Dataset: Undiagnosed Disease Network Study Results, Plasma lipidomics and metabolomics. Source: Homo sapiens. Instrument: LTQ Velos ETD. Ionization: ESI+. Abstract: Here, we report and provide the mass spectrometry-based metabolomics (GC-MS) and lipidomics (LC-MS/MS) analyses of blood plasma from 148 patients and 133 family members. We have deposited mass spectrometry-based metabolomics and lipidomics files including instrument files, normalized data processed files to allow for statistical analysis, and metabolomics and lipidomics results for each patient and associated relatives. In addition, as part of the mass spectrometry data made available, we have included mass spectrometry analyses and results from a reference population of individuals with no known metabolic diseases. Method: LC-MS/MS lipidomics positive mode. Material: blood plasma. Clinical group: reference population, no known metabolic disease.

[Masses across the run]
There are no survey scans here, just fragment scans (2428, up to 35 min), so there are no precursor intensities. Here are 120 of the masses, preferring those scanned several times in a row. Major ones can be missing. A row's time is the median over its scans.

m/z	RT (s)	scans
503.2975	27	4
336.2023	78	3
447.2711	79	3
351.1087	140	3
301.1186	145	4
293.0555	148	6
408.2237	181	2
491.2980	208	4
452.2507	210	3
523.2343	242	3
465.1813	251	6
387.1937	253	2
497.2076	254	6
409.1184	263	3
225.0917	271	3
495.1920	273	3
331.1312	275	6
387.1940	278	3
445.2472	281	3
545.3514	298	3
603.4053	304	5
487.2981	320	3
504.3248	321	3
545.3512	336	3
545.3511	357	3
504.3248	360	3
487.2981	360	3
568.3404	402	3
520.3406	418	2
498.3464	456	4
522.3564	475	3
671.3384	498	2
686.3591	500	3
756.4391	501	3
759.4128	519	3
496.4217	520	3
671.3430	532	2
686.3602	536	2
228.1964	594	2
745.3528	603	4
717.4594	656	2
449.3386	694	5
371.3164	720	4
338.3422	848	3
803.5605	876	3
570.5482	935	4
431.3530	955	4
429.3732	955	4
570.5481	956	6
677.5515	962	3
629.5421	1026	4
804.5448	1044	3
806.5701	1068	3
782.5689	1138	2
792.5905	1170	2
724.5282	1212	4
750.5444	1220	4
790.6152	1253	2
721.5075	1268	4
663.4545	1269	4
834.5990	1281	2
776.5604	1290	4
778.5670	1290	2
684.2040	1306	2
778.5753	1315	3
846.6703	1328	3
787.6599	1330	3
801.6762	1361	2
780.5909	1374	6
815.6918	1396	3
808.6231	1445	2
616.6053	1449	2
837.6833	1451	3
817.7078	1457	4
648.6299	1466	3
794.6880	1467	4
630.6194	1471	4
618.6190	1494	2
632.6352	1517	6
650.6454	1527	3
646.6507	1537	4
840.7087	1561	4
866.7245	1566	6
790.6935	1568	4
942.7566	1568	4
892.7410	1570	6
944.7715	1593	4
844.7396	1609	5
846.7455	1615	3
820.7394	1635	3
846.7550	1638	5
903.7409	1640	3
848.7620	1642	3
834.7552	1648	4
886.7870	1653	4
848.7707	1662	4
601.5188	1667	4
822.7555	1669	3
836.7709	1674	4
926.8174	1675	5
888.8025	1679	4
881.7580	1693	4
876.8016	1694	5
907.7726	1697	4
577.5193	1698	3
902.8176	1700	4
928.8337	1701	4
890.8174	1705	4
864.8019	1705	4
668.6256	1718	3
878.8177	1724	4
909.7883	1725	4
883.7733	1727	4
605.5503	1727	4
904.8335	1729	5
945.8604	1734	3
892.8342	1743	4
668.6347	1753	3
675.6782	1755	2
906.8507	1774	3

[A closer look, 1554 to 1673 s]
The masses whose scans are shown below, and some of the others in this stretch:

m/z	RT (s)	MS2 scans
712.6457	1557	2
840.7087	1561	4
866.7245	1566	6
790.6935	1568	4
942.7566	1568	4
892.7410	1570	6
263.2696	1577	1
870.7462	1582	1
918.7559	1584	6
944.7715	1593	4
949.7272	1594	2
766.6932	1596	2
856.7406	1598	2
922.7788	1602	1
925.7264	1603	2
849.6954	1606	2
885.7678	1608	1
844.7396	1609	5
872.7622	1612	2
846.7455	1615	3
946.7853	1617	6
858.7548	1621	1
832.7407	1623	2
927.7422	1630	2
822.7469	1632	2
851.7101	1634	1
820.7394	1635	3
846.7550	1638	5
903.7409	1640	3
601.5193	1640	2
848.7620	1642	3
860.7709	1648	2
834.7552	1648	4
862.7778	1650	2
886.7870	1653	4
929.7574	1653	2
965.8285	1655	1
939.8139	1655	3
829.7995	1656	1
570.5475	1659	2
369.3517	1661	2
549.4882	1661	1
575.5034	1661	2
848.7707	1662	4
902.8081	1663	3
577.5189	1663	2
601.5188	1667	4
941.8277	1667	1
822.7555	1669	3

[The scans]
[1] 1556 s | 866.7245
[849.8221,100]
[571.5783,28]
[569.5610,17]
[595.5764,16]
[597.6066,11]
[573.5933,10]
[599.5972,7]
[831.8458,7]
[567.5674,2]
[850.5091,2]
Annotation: Ion formula probably C55H96NO6+. Some main peaks are unassigned, so the spectrum may be mixed.

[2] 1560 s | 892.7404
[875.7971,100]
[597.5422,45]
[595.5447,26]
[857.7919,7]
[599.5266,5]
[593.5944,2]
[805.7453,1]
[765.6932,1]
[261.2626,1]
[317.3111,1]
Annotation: Ion formula probably C57H98NO6+. Some main peaks are unassigned, so the spectrum may be mixed.

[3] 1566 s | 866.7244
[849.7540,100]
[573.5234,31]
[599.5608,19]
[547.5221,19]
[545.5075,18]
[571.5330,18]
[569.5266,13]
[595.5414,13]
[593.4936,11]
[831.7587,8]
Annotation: Ion formula probably C55H96NO6+.

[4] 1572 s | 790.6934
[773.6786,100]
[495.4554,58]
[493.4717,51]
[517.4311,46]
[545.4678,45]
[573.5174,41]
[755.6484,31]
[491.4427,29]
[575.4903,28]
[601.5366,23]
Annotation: Ion formula probably C49H92NO6+.

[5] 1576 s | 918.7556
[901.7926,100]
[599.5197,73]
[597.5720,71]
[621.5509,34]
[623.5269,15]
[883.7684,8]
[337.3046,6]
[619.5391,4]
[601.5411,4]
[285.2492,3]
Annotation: Ion formula probably C59H100NO6+. Likely class: Glycerolipids. A better scan would help confirm this.
Fragment ions: m/z 623.5269 C38H71O6+; m/z 621.5509 C42H71NO2+•; m/z 601.5411 C36H73O6+; m/z 599.5197 C43H67O+

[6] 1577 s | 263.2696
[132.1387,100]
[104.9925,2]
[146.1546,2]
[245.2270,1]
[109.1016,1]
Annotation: Ion formula probably C14H35N2O2+.
Fragment ions: m/z 132.1387 C7H18NO+

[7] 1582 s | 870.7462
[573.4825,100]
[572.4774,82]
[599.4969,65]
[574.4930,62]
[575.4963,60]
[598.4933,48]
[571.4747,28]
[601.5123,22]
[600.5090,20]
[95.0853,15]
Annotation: Ion formula probably C55H98NO6+. The selected precursor is its M+2 isotope peak.

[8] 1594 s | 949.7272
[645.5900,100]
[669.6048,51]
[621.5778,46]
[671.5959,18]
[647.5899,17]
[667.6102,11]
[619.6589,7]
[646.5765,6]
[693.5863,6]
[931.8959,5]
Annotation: Ion formula C61H98NaO6+; adduct and structure open. A better scan would help confirm this.

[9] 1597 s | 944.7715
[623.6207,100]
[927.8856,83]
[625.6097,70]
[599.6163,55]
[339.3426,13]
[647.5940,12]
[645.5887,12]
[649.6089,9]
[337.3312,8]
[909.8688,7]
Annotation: Ion formula probably C61H102NO6+.

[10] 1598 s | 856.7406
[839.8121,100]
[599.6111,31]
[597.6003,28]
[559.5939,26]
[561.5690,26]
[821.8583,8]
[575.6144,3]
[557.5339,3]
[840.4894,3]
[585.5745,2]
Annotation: Ion formula probably C54H98NO6+.

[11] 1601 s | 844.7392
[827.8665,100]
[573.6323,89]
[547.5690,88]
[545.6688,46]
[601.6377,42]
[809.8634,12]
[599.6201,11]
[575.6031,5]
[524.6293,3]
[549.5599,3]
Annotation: Ion formula probably C53H98NO6+.

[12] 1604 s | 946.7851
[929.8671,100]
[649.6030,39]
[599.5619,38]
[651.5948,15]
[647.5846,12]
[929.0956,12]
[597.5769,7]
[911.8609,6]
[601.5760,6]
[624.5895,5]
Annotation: Ion formula probably C61H104NO6+. Some main peaks are unassigned, so the spectrum may be mixed.

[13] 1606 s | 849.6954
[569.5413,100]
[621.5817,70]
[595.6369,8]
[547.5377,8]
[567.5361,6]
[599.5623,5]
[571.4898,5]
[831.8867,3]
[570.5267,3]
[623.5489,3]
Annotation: Ion formula C53H94NaO6+; adduct and structure open. A better scan would help confirm this.

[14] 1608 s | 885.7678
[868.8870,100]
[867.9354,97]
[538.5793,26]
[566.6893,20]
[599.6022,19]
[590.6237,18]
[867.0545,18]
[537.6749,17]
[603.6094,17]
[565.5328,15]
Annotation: Ion formula probably C55H101N2O6+. This ion alone may not settle the call.

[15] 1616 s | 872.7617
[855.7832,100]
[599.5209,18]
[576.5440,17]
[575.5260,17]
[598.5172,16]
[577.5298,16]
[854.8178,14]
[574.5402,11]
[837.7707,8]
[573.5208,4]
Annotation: Ion formula C55H100NO6+; adduct and structure open. The selected precursor is its M+2 isotope peak.

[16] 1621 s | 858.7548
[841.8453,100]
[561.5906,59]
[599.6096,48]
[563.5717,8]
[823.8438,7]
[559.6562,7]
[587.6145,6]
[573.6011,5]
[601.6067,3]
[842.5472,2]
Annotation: Ion formula probably C54H100NO6+. A better scan would help confirm this.

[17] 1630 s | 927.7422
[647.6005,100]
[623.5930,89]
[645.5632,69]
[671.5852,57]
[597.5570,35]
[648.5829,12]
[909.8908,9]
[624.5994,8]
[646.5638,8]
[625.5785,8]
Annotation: Ion formula probably C59H100NaO6+.
Fragment ions: m/z 647.6005 C42H79O4+; m/z 645.5632 C45H73O2+; m/z 625.5785 C39H77O5+

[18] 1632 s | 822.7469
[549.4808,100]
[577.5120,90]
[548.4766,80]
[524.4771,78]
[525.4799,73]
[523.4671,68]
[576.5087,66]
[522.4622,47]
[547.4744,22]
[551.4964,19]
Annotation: Ion formula C51H98NO6+; adduct and structure open. The selected precursor is its M+2 isotope peak.

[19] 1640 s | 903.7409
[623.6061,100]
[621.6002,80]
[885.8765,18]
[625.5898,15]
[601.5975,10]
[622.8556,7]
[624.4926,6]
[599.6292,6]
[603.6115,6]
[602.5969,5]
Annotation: Ion formula C57H100NaO6+; adduct and structure open. A better scan would help confirm this.

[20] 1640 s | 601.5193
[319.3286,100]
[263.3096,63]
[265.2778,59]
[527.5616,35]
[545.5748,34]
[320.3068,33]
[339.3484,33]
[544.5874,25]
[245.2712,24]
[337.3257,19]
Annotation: Ion formula probably C39H69O4+. A better scan would help confirm this.

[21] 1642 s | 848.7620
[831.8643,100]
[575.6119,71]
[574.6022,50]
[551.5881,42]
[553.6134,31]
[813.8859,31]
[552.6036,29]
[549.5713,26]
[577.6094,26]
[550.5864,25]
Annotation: Ion formula C53H100NO6+; adduct and structure open. The selected precursor is its M+2 isotope peak.

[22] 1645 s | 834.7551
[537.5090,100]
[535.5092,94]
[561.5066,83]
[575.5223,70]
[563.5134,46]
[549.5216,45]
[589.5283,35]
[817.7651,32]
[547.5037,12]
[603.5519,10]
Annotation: Ion formula C52H100NO6+; adduct and structure open.

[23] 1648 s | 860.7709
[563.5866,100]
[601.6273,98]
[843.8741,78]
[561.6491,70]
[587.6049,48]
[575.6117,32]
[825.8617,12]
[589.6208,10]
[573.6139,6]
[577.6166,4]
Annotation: Ion formula probably C54H102NO6+. A better scan would help confirm this.

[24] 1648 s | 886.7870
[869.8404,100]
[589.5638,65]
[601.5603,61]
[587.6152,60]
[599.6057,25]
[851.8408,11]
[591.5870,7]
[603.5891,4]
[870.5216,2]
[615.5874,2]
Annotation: Ion formula probably C56H104NO6+. A better scan would help confirm this.

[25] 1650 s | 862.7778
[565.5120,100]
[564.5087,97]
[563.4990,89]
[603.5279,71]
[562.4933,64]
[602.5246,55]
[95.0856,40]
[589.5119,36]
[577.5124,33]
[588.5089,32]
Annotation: Ion formula probably C54H102NO6+. The selected precursor is its M+2 isotope peak.

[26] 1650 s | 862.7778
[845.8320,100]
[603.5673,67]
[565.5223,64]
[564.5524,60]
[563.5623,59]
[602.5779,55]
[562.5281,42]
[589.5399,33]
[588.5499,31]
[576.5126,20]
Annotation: Ion formula probably C54H102NO6+. The selected precursor is its M+2 isotope peak.

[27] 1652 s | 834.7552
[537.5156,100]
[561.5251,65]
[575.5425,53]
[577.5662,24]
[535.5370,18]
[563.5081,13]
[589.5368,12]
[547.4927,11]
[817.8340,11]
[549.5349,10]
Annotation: Ion formula C52H100NO6+; adduct and structure open. A better scan would help confirm this.

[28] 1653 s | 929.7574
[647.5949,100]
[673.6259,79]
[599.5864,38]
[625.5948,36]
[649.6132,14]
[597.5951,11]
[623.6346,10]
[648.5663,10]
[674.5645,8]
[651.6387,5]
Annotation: Likely formula C59H102O6 ([M+Na]+, ion C59H102NaO6+). Likely class: Glycerolipids. A better scan would help confirm this.
Fragment ions: m/z 673.6259 C46H82NaO+; m/z 647.5949 C40H80NaO4+; m/z 625.5948 C43H77O2+; m/z 623.6346 C41H83O3+; m/z 597.5951 C40H78NaO+

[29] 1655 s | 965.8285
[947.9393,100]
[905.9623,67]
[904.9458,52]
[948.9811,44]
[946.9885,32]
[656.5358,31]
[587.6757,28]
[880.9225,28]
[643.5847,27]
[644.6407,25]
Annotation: Ion formula probably C61H109N2O6+. This ion alone may not settle the call.

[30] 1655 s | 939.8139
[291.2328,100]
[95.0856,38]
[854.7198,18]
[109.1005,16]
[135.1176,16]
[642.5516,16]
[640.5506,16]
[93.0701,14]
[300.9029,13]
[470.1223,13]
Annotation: Ion formula probably C59H107N2O6+. This ion alone may not settle the call.
Fragment ions: m/z 640.5506 C38H74NO6+; m/z 291.2328 C19H31O2+; m/z 135.1176 C10H15+; m/z 109.1005 C8H13+; m/z 95.0856 C7H11+; m/z 93.0701 C7H9+

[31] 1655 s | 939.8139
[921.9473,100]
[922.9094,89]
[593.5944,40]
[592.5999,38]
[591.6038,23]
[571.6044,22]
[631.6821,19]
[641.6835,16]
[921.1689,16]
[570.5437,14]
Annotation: Ion formula probably C59H107N2O6+. This ion alone may not settle the call.

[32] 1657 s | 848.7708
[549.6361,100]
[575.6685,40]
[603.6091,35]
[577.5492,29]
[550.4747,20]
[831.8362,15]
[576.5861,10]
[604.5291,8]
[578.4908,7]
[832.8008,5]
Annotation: Likely formula C53H98O6 ([M+NH4]+, ion C53H102NO6+).
Fragment ions: m/z 604.5291 C38H70NO4+; m/z 603.6091 C41H79O2+; m/z 549.6361 C39H81+

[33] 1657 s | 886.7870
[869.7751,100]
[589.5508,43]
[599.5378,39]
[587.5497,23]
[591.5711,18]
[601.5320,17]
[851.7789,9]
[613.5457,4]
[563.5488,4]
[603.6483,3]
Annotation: Ion formula probably C56H104NO6+.

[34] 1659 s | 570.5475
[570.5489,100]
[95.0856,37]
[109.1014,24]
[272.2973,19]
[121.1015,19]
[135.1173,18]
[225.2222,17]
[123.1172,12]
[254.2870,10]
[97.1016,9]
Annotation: Low-mass fragments fit 135.1173 C10H15+, 123.1172 C9H15+, 121.1015 C9H13+, 109.1014 C8H13+, 97.1016 C7H13+, 95.0856 C7H11+. No confident formula. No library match.

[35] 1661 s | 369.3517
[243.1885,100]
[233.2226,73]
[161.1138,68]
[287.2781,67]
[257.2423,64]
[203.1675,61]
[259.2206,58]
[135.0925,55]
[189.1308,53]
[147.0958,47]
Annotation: Ion formula C27H45+; adduct and structure open. A better scan would help confirm this. Some main peaks are unassigned, so the spectrum may be mixed.

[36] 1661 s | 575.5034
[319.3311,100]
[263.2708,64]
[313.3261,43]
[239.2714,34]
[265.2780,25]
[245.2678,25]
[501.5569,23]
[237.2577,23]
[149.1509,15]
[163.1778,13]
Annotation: Ion formula C37H67O4+; adduct and structure open. A better scan would help confirm this.

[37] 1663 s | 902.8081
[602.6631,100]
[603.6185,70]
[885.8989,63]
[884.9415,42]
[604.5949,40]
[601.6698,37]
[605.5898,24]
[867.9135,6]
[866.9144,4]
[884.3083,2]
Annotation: Ion formula probably C57H106NO6+. The selected precursor is its M+2 isotope peak.

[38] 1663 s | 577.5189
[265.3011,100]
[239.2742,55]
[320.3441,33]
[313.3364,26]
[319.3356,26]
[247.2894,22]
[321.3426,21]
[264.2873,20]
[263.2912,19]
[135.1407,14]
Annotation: Ion formula C37H69O4+; adduct and structure open. A better scan would help confirm this.

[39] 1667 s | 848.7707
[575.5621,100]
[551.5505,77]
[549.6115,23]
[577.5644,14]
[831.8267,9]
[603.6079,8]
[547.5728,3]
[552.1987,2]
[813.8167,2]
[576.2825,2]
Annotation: Ion formula C53H102NO6+; adduct and structure open. A better scan would help confirm this.

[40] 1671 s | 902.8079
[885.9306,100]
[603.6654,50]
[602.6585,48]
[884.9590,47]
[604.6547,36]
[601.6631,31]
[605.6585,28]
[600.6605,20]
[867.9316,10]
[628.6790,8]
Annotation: Ion formula probably C57H106NO6+. The selected precursor is its M+2 isotope peak.

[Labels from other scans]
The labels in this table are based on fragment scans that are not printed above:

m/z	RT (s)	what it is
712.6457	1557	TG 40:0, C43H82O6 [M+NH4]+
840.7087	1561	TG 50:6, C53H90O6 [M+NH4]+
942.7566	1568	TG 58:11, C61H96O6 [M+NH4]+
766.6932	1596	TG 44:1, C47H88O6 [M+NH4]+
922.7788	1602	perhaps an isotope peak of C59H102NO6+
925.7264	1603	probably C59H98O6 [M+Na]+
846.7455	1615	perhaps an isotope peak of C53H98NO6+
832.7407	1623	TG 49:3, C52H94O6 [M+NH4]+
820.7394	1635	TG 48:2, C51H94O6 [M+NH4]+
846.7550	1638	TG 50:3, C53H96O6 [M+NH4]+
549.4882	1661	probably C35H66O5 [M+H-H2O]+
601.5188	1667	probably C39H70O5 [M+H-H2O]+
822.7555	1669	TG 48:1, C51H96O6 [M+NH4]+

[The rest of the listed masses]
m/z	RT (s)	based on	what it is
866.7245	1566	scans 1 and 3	tentatively C55H96NO6+ (the spectrum may be mixed)
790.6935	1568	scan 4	tentatively C49H92NO6+
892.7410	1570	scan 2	tentatively C57H98NO6+ (the spectrum may be mixed)
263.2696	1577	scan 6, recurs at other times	tentatively C14H35N2O2+ (perhaps background, or a peak's tail)
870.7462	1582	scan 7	perhaps an isotope peak of C55H98NO6+
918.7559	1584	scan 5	tentatively C59H100NO6+
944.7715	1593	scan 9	tentatively C61H102NO6+
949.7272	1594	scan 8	probably C61H98NaO6+
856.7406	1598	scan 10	tentatively C54H98NO6+
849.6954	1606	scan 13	probably C53H94NaO6+
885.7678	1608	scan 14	tentatively C55H101N2O6+
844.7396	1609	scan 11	tentatively C53H98NO6+
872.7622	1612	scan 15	perhaps an isotope peak of C55H100NO6+
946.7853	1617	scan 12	tentatively C61H104NO6+ (the spectrum may be mixed)
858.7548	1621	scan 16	tentatively C54H100NO6+
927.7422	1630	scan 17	tentatively C59H100NaO6+
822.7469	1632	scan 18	perhaps an isotope peak of C51H98NO6+
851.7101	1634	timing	probably [M+Na]+ of the molecule that gives 846.7550 (TG 50:3)
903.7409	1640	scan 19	probably C57H100NaO6+
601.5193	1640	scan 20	tentatively C39H69O4+
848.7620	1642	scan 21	perhaps an isotope peak of C53H100NO6+
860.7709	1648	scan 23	tentatively C54H102NO6+
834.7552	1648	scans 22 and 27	probably C52H100NO6+
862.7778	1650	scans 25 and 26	perhaps an isotope peak of C54H102NO6+
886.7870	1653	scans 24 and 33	tentatively C56H104NO6+
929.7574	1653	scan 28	probably C59H102O6 [M+Na]+
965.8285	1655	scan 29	tentatively C61H109N2O6+
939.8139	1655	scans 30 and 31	tentatively C59H107N2O6+
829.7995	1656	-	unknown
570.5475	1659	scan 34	unknown
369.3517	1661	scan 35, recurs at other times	probably C27H45+ (the spectrum may be mixed) (perhaps background, or a peak's tail)
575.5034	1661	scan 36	probably C37H67O4+
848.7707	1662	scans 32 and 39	probably C53H98O6 [M+NH4]+
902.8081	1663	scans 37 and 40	perhaps an isotope peak of C57H106NO6+
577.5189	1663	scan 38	probably C37H69O4+
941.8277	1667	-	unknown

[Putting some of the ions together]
- At 1638 s, 2 masses probably come from one molecule, TG 50:3 (C53H96O6): 846.7550 [M+NH4]+ and 851.7101 [M+Na]+.